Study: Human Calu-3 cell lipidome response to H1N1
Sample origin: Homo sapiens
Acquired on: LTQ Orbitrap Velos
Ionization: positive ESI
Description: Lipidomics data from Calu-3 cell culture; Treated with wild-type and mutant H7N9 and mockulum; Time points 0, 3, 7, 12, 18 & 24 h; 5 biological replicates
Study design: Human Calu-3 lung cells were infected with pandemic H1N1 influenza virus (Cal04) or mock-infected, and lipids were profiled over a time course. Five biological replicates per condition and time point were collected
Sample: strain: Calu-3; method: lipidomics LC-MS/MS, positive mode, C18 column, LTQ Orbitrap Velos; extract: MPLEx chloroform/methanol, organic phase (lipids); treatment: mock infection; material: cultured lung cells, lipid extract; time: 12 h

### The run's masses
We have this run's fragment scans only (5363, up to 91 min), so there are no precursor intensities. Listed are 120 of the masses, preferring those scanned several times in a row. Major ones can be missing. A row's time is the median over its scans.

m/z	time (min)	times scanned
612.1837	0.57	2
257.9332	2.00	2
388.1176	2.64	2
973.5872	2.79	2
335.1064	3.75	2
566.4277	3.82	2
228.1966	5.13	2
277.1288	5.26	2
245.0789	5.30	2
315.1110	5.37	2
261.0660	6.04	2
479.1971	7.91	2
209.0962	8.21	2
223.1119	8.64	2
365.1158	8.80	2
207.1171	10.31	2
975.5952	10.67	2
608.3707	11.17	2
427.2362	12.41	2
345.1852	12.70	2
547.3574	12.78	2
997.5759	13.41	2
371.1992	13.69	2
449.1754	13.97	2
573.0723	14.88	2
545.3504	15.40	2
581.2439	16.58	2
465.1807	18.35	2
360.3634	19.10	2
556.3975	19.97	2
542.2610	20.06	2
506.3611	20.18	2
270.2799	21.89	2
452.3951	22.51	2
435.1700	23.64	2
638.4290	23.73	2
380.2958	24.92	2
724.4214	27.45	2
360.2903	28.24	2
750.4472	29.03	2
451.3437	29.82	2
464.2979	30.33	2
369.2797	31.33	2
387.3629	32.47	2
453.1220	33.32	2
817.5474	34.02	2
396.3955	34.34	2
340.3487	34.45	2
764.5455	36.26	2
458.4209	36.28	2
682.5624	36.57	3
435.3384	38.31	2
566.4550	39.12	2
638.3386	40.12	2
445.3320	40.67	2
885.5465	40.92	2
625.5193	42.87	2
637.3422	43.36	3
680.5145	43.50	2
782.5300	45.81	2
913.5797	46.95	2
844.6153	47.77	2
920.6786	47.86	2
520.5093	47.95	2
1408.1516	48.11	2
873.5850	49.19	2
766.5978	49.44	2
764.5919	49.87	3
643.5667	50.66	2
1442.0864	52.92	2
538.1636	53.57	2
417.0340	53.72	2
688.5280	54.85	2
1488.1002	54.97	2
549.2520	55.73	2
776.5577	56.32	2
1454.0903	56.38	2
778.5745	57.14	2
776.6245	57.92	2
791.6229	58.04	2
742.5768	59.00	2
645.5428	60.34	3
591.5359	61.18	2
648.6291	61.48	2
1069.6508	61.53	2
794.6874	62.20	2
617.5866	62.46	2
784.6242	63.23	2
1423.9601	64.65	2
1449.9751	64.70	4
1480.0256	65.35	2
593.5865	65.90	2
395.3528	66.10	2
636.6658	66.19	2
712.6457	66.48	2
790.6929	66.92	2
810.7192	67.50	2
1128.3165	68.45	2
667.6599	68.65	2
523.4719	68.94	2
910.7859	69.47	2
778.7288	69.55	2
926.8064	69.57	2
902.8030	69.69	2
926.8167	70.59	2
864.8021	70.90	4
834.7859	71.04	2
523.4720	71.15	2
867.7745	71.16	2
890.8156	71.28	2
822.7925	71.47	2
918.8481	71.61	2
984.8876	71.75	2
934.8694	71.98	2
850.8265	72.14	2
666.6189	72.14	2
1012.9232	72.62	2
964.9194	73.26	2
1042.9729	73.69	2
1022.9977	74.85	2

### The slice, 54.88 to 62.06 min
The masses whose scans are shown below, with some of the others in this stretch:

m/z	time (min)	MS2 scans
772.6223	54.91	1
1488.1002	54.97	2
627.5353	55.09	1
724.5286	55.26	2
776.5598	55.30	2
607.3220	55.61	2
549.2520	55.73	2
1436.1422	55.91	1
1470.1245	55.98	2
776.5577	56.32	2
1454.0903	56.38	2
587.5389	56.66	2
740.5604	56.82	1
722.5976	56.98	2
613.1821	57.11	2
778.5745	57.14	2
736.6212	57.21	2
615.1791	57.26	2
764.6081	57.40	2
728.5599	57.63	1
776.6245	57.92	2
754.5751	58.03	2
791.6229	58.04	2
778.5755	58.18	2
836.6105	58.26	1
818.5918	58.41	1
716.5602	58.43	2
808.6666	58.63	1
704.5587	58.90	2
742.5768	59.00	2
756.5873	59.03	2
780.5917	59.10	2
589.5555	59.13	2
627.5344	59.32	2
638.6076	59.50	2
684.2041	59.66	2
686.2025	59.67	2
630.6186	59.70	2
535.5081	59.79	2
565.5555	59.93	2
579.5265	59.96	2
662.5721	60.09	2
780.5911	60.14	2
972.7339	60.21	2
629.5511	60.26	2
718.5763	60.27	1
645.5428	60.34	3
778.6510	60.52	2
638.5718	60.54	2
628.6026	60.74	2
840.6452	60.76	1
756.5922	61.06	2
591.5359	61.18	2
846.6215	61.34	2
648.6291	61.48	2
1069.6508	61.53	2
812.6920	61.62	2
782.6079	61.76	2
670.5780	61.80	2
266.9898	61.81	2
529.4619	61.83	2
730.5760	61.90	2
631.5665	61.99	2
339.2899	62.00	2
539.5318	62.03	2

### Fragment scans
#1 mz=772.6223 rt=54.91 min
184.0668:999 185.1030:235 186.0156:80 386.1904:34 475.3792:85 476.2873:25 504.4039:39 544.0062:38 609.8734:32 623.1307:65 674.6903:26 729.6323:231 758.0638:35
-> Tentative composition C44H87NO7P+. Much of the strong signal is not assigned to this ion.

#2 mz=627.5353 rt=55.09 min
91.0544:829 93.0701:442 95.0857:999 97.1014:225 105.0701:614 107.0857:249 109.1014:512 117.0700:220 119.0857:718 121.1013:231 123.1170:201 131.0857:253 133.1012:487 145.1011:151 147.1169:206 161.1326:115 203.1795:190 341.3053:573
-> Ion C41H71O4+, likely [M+H-H2O]+ of C41H72O5; structure open.
Annotated peaks: m/z 91.0544 C7H7+; m/z 93.0701 C7H9+; m/z 95.0857 C7H11+; m/z 97.1014 C7H13+; m/z 105.0701 C8H9+; m/z 107.0857 C8H11+; m/z 109.1014 C8H13+; m/z 117.0700 C9H9+; m/z 119.0857 C9H11+; m/z 121.1013 C9H13+; m/z 123.1170 C9H15+; m/z 131.0857 C10H11+; m/z 133.1012 C10H13+; m/z 145.1011 C11H13+; m/z 147.1169 C11H15+; m/z 161.1326 C12H17+; m/z 203.1795 C15H23+; m/z 341.3053 C21H41O3+

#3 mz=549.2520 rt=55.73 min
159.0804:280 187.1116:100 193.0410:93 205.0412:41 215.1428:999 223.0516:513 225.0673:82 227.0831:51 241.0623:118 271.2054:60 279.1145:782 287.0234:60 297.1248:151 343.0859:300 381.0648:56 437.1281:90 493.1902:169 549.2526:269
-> [M+H]+ of C29H42O6P2; a weak lead is CC(C)(C)c1ccc(OP2OCC3(COP(Oc4ccccc4C(C)(C)C)OC3)CO2)c(C(C)(C)C)c1 or something close to it.
Annotated peaks: m/z 159.0804 C11H11O+; m/z 187.1116 C13H15O+; m/z 215.1428 C15H19O+; m/z 223.0516 C11H12O3P+; m/z 225.0673 C11H14O3P+; m/z 227.0831 C11H16O3P+; m/z 271.2054 C19H27O+; m/z 279.1145 C15H20O3P+; m/z 287.0234 C11H13O5P2+; m/z 343.0859 C15H21O5P2+; m/z 381.0648 C17H19O6P2+ (loss of C12H24); m/z 437.1281 C21H27O6P2+ (loss of C8H16); m/z 493.1902 C25H35O6P2+ (loss of C4H8); m/z 549.2526 C29H43O6P2+ precursor

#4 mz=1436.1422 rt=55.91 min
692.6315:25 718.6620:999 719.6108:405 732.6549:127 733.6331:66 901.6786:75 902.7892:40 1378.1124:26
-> Tentative composition C80H161N2O14P2+. Another ion of the same compound would help confirm this. Much of the strong signal is not assigned to this ion.

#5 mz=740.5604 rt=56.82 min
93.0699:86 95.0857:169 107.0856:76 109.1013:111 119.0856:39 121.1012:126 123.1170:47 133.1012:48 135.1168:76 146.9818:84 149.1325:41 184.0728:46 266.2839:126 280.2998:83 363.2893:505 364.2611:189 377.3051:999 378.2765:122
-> The ion is C42H79NO7P+.
Annotated peaks: m/z 93.0699 C7H9+; m/z 95.0857 C7H11+; m/z 107.0856 C8H11+; m/z 109.1013 C8H13+; m/z 121.1012 C9H13+; m/z 123.1170 C9H15+; m/z 133.1012 C10H13+; m/z 135.1168 C10H15+; m/z 149.1325 C11H17+; m/z 184.0728 C5H15NO4P+; m/z 266.2839 C18H36N+; m/z 280.2998 C19H38N+; m/z 363.2893 C23H39O3+; m/z 364.2611 C18H39NO4P+; m/z 377.3051 C24H41O3+; m/z 378.2765 C19H41NO4P+

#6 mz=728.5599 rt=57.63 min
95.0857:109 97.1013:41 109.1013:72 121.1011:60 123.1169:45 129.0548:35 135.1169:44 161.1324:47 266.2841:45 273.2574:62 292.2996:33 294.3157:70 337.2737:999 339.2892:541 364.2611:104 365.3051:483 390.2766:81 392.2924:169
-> Ion C41H79NO7P+, likely [M+H]+ of C41H78NO7P; structure open. Likely class: Glycerophospholipids.
Annotated peaks: m/z 95.0857 C7H11+; m/z 97.1013 C7H13+; m/z 109.1013 C8H13+; m/z 121.1011 C9H13+; m/z 123.1169 C9H15+; m/z 135.1169 C10H15+; m/z 161.1324 C12H17+; m/z 266.2841 C18H36N+; m/z 273.2574 C20H33+; m/z 294.3157 C20H40N+; m/z 337.2737 C21H37O3+; m/z 339.2892 C21H39O3+; m/z 364.2611 C18H39NO4P+; m/z 365.3051 C23H41O3+; m/z 390.2766 C20H41NO4P+; m/z 392.2924 C20H43NO4P+

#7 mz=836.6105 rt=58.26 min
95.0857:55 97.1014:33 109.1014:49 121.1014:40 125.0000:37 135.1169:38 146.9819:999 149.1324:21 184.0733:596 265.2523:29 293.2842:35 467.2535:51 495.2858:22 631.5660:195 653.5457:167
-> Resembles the [M+Na]+ spectrum of PC 34:1 (m/z 782.5670); the precursor differs by +C4H6. That gives C46H88NO8P ([M+Na]+). The link is tentative.
Annotated peaks: m/z 95.0857 C7H11+; m/z 97.1014 C7H13+; m/z 109.1014 C8H13+; m/z 121.1014 C9H13+; m/z 135.1169 C10H15+; m/z 146.9819 C2H5NaO4P+; m/z 149.1324 C11H17+; m/z 265.2523 C18H33O+; m/z 293.2842 C20H37O+; m/z 467.2535 C23H41NaO6P+; m/z 495.2858 C25H45NaO6P+

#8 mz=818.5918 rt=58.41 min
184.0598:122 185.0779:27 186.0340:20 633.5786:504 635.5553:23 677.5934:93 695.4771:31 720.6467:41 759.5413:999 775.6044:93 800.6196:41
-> Level 3: PS 38:1 | C44H84NO10P | [M+H]+. Sum composition; the individual chains are not resolved.
Annotated peaks: m/z 184.0598 C8H10NO4+; m/z 759.5413 C41H78NO9P+•

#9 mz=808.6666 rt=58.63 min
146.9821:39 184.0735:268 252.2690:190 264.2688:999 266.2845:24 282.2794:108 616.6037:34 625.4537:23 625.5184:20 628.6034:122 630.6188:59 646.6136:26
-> Lipid: HexCer 18:1;O2/24:2 (C48H89NO8, [M+H]+).
Annotated peaks: m/z 252.2690 C17H34N+; m/z 264.2688 C18H34N+; m/z 282.2794 C18H36NO+; m/z 628.6034 C42H78NO2+ (loss of C6H12O6); m/z 630.6188 C42H80NO2+ (loss of C6H10O6)

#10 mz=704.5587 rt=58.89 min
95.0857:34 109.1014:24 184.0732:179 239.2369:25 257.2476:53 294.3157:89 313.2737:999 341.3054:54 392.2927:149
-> Lipid PE O-34:1 (C39H78NO7P, [M+H]+), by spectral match. Only the total of carbons and double bonds is known.
Annotated peaks: m/z 95.0857 C7H11+; m/z 109.1014 C8H13+; m/z 184.0732 C5H15NO4P+; m/z 239.2369 C16H31O+; m/z 257.2476 C16H33O2+; m/z 294.3157 C20H40N+; m/z 313.2737 C19H37O3+; m/z 341.3054 C21H41O3+; m/z 392.2927 C20H43NO4P+

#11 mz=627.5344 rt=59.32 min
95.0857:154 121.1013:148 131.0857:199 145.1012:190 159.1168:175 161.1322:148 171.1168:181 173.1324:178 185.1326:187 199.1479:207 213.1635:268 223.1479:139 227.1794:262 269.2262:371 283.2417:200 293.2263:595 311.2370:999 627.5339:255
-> The ion is C41H71O4+.
Annotated peaks: m/z 95.0857 C7H11+; m/z 121.1013 C9H13+; m/z 131.0857 C10H11+; m/z 145.1012 C11H13+; m/z 159.1168 C12H15+; m/z 161.1322 C12H17+; m/z 171.1168 C13H15+; m/z 173.1324 C13H17+; m/z 185.1326 C14H17+; m/z 199.1479 C15H19+; m/z 213.1635 C16H21+; m/z 223.1479 C17H19+; m/z 227.1794 C17H23+; m/z 269.2262 C20H29+; m/z 283.2417 C21H31+; m/z 293.2263 C22H29+; m/z 311.2370 C22H31O+; m/z 627.5339 C41H71O4+ precursor

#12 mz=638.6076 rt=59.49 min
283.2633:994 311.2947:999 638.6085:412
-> The ion is C40H80NO4+.
Annotated peaks: m/z 283.2633 C18H35O2+; m/z 311.2947 C20H39O2+; m/z 638.6085 C40H80NO4+ precursor

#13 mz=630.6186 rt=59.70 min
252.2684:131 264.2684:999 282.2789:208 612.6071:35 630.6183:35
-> [M+H-H2O]+ of Cer 18:1;O2/24:1, C42H81NO3 (rule-based lipid annotation). Double-bond positions are not determined.
Annotated peaks: m/z 252.2684 C17H34N+; m/z 264.2684 C18H34N+; m/z 282.2789 C18H36NO+; m/z 630.6183 C42H80NO2+ precursor

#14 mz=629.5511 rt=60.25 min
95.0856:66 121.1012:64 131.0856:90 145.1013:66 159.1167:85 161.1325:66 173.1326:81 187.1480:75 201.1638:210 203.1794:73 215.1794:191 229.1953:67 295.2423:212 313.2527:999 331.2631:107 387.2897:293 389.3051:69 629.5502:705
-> The ion is C41H73O4+.
Annotated peaks: m/z 95.0856 C7H11+; m/z 121.1012 C9H13+; m/z 131.0856 C10H11+; m/z 145.1013 C11H13+; m/z 159.1167 C12H15+; m/z 161.1325 C12H17+; m/z 173.1326 C13H17+; m/z 187.1480 C14H19+; m/z 201.1638 C15H21+; m/z 203.1794 C15H23+; m/z 215.1794 C16H23+; m/z 229.1953 C17H25+; m/z 295.2423 C22H31+; m/z 313.2527 C22H33O+; m/z 331.2631 C22H35O2+; m/z 387.2897 C25H39O3+; m/z 389.3051 C25H41O3+; m/z 629.5502 C41H73O4+ precursor

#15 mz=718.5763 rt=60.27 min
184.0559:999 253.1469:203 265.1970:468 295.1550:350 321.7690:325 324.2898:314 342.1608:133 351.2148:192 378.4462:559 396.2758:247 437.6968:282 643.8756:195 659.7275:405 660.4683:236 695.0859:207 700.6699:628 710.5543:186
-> Tentative composition C40H81NO7P+. A better scan would help confirm this.

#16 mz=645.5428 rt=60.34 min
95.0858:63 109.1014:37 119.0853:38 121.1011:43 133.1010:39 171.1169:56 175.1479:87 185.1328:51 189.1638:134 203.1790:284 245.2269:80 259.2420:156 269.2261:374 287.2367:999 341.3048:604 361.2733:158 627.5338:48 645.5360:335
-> Ion C41H73O5+, likely [M+H]+ of C41H72O5; structure open. Likely class: Glycerolipids.
Annotated peaks: m/z 95.0858 C7H11+; m/z 121.1011 C9H13+; m/z 171.1169 C13H15+; m/z 175.1479 C13H19+; m/z 185.1328 C14H17+; m/z 189.1638 C14H21+; m/z 203.1790 C15H23+; m/z 245.2269 C18H29+; m/z 259.2420 C19H31+; m/z 269.2261 C20H29+; m/z 287.2367 C20H31O+; m/z 341.3048 C21H41O3+; m/z 361.2733 C23H37O3+; m/z 627.5338 C41H71O4+ (loss of H2O)

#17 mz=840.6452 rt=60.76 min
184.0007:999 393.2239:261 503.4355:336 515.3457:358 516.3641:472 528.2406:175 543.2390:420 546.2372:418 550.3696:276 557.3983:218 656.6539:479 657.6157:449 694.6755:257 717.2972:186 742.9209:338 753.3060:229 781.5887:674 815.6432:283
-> The ion is C46H92NNaO8P+. Another ion of the same compound would help confirm this.

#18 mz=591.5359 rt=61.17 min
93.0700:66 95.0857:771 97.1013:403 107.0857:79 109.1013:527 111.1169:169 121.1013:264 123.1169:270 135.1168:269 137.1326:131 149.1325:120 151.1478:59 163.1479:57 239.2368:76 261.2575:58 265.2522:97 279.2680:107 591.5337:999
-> Ion C38H71O4+, likely [M+H-H2O]+ of C38H72O5; structure open.
Annotated peaks: m/z 93.0700 C7H9+; m/z 95.0857 C7H11+; m/z 97.1013 C7H13+; m/z 107.0857 C8H11+; m/z 109.1013 C8H13+; m/z 111.1169 C8H15+; m/z 121.1013 C9H13+; m/z 123.1169 C9H15+; m/z 135.1168 C10H15+; m/z 137.1326 C10H17+; m/z 149.1325 C11H17+; m/z 151.1478 C11H19+; m/z 163.1479 C12H19+; m/z 239.2368 C16H31O+; m/z 261.2575 C19H33+; m/z 265.2522 C18H33O+; m/z 279.2680 C19H35O+; m/z 591.5337 C38H71O4+ precursor

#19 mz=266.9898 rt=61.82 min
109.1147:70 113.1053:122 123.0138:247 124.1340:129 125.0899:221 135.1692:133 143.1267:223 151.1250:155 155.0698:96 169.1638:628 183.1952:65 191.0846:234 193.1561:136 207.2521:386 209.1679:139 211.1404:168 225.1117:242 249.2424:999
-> Likely inorganic or metal-containing ion. A better scan would help confirm this.

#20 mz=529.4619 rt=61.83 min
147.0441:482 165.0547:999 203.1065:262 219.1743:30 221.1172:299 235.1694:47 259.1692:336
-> [M+H]+ of C35H60O3; a weak lead is CCCCCCCCCCCCCCCCCCOC(=O)C=Cc1cc(C(C)(C)C)c(O)c(C(C)(C)C)c1 or something close to it. Likely class: Fatty Acyls.
Annotated peaks: m/z 147.0441 C9H7O2+; m/z 165.0547 C9H9O3+; m/z 203.1065 C13H15O2+; m/z 221.1172 C13H17O3+; m/z 235.1694 C15H23O2+; m/z 259.1692 C17H23O2+

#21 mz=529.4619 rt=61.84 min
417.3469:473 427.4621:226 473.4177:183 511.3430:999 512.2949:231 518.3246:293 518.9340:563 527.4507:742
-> The ion is C35H61O3+. A better scan would help confirm this.

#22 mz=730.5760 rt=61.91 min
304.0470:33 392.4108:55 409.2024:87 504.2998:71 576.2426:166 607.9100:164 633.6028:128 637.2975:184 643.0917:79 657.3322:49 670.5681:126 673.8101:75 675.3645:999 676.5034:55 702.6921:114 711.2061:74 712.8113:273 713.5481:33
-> The ion is C41H81NO7P+. A better scan would help confirm this.

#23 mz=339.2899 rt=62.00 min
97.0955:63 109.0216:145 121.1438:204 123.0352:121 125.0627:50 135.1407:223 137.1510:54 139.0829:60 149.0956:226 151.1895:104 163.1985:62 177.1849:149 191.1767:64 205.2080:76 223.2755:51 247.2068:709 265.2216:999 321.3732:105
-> The ion is C21H39O3+. A better scan would help confirm this.

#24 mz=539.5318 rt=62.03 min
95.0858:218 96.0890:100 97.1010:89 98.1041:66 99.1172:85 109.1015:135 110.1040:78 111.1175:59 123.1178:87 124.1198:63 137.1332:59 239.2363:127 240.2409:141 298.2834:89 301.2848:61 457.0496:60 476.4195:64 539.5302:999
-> Fragments with one fitting formula: 137.1332 C10H17+, 111.1175 C8H15+, 109.1015 C8H13+, 99.1172 C7H15+, 97.1010 C7H13+, 95.0858 C7H11+.

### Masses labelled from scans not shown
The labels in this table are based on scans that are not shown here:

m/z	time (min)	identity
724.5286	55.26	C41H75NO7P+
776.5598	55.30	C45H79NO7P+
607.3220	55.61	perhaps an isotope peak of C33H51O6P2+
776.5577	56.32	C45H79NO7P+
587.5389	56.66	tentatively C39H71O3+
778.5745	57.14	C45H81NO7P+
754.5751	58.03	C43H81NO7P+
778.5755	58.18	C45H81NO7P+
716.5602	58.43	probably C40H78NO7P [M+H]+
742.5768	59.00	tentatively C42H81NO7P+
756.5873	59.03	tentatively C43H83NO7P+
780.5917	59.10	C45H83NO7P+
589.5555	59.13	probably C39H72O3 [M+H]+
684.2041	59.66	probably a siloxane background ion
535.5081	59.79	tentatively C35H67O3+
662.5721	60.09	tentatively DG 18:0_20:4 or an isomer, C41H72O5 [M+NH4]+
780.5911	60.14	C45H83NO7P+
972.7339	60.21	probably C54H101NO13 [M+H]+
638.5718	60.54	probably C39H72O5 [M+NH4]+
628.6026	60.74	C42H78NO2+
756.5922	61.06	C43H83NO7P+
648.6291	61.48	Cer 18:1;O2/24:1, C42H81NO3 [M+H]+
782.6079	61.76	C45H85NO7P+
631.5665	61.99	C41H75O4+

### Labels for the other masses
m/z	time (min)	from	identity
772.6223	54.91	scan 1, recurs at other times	tentatively C44H87NO7P+ (the spectrum may be mixed) (perhaps background, or a peak's tail)
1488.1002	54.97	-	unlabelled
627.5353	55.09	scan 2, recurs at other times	probably C41H72O5 [M+H-H2O]+ (perhaps background, or a peak's tail)
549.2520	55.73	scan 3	tentatively CC(C)(C)c1ccc(OP2OCC3(COP(Oc4ccccc4C(C)(C)C)OC3)CO2)c(C(C)(C)C)c1 or an isomer, C29H42O6P2 [M+H]+, usually a lab contaminant
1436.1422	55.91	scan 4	tentatively C80H161N2O14P2+ (the spectrum may be mixed)
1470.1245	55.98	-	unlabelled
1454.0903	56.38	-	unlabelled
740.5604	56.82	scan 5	C42H79NO7P+
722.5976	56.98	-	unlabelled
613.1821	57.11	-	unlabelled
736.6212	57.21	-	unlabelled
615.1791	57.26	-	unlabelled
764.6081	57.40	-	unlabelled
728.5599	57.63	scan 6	probably C41H78NO7P [M+H]+
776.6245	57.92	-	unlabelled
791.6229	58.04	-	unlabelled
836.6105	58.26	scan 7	probably C46H88NO8P [M+Na]+
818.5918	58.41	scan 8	PS 38:1, C44H84NO10P [M+H]+
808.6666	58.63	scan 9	HexCer 18:1;O2/24:2, C48H89NO8 [M+H]+
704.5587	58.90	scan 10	putatively PE O-34:1, C39H78NO7P [M+H]+
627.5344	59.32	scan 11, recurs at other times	C41H71O4+ (perhaps background, or a peak's tail)
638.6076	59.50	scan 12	C40H80NO4+
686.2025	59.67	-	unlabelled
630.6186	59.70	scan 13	Cer 18:1;O2/24:1, C42H81NO3 [M+H-H2O]+
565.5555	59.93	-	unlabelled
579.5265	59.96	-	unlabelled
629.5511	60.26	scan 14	C41H73O4+
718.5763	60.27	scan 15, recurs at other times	tentatively C40H81NO7P+ (perhaps background, or a peak's tail)
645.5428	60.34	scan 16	probably C41H72O5 [M+H]+
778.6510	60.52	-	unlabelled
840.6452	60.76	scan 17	probably C46H92NNaO8P+
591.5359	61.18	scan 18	probably C38H72O5 [M+H-H2O]+
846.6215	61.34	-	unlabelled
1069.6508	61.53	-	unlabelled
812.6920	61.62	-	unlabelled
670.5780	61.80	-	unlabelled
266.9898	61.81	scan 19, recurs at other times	probably an inorganic or metal-containing ion (perhaps background, or a peak's tail)
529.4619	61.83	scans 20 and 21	tentatively CCCCCCCCCCCCCCCCCCOC(=O)C=Cc1cc(C(C)(C)C)c(O)c(C(C)(C)C)c1 or an isomer, C35H60O3 [M+H]+, usually a lab contaminant
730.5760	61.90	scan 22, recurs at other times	probably C41H81NO7P+ (perhaps background, or a peak's tail)
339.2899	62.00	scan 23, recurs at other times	probably C21H39O3+ (perhaps background, or a peak's tail)
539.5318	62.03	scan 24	unlabelled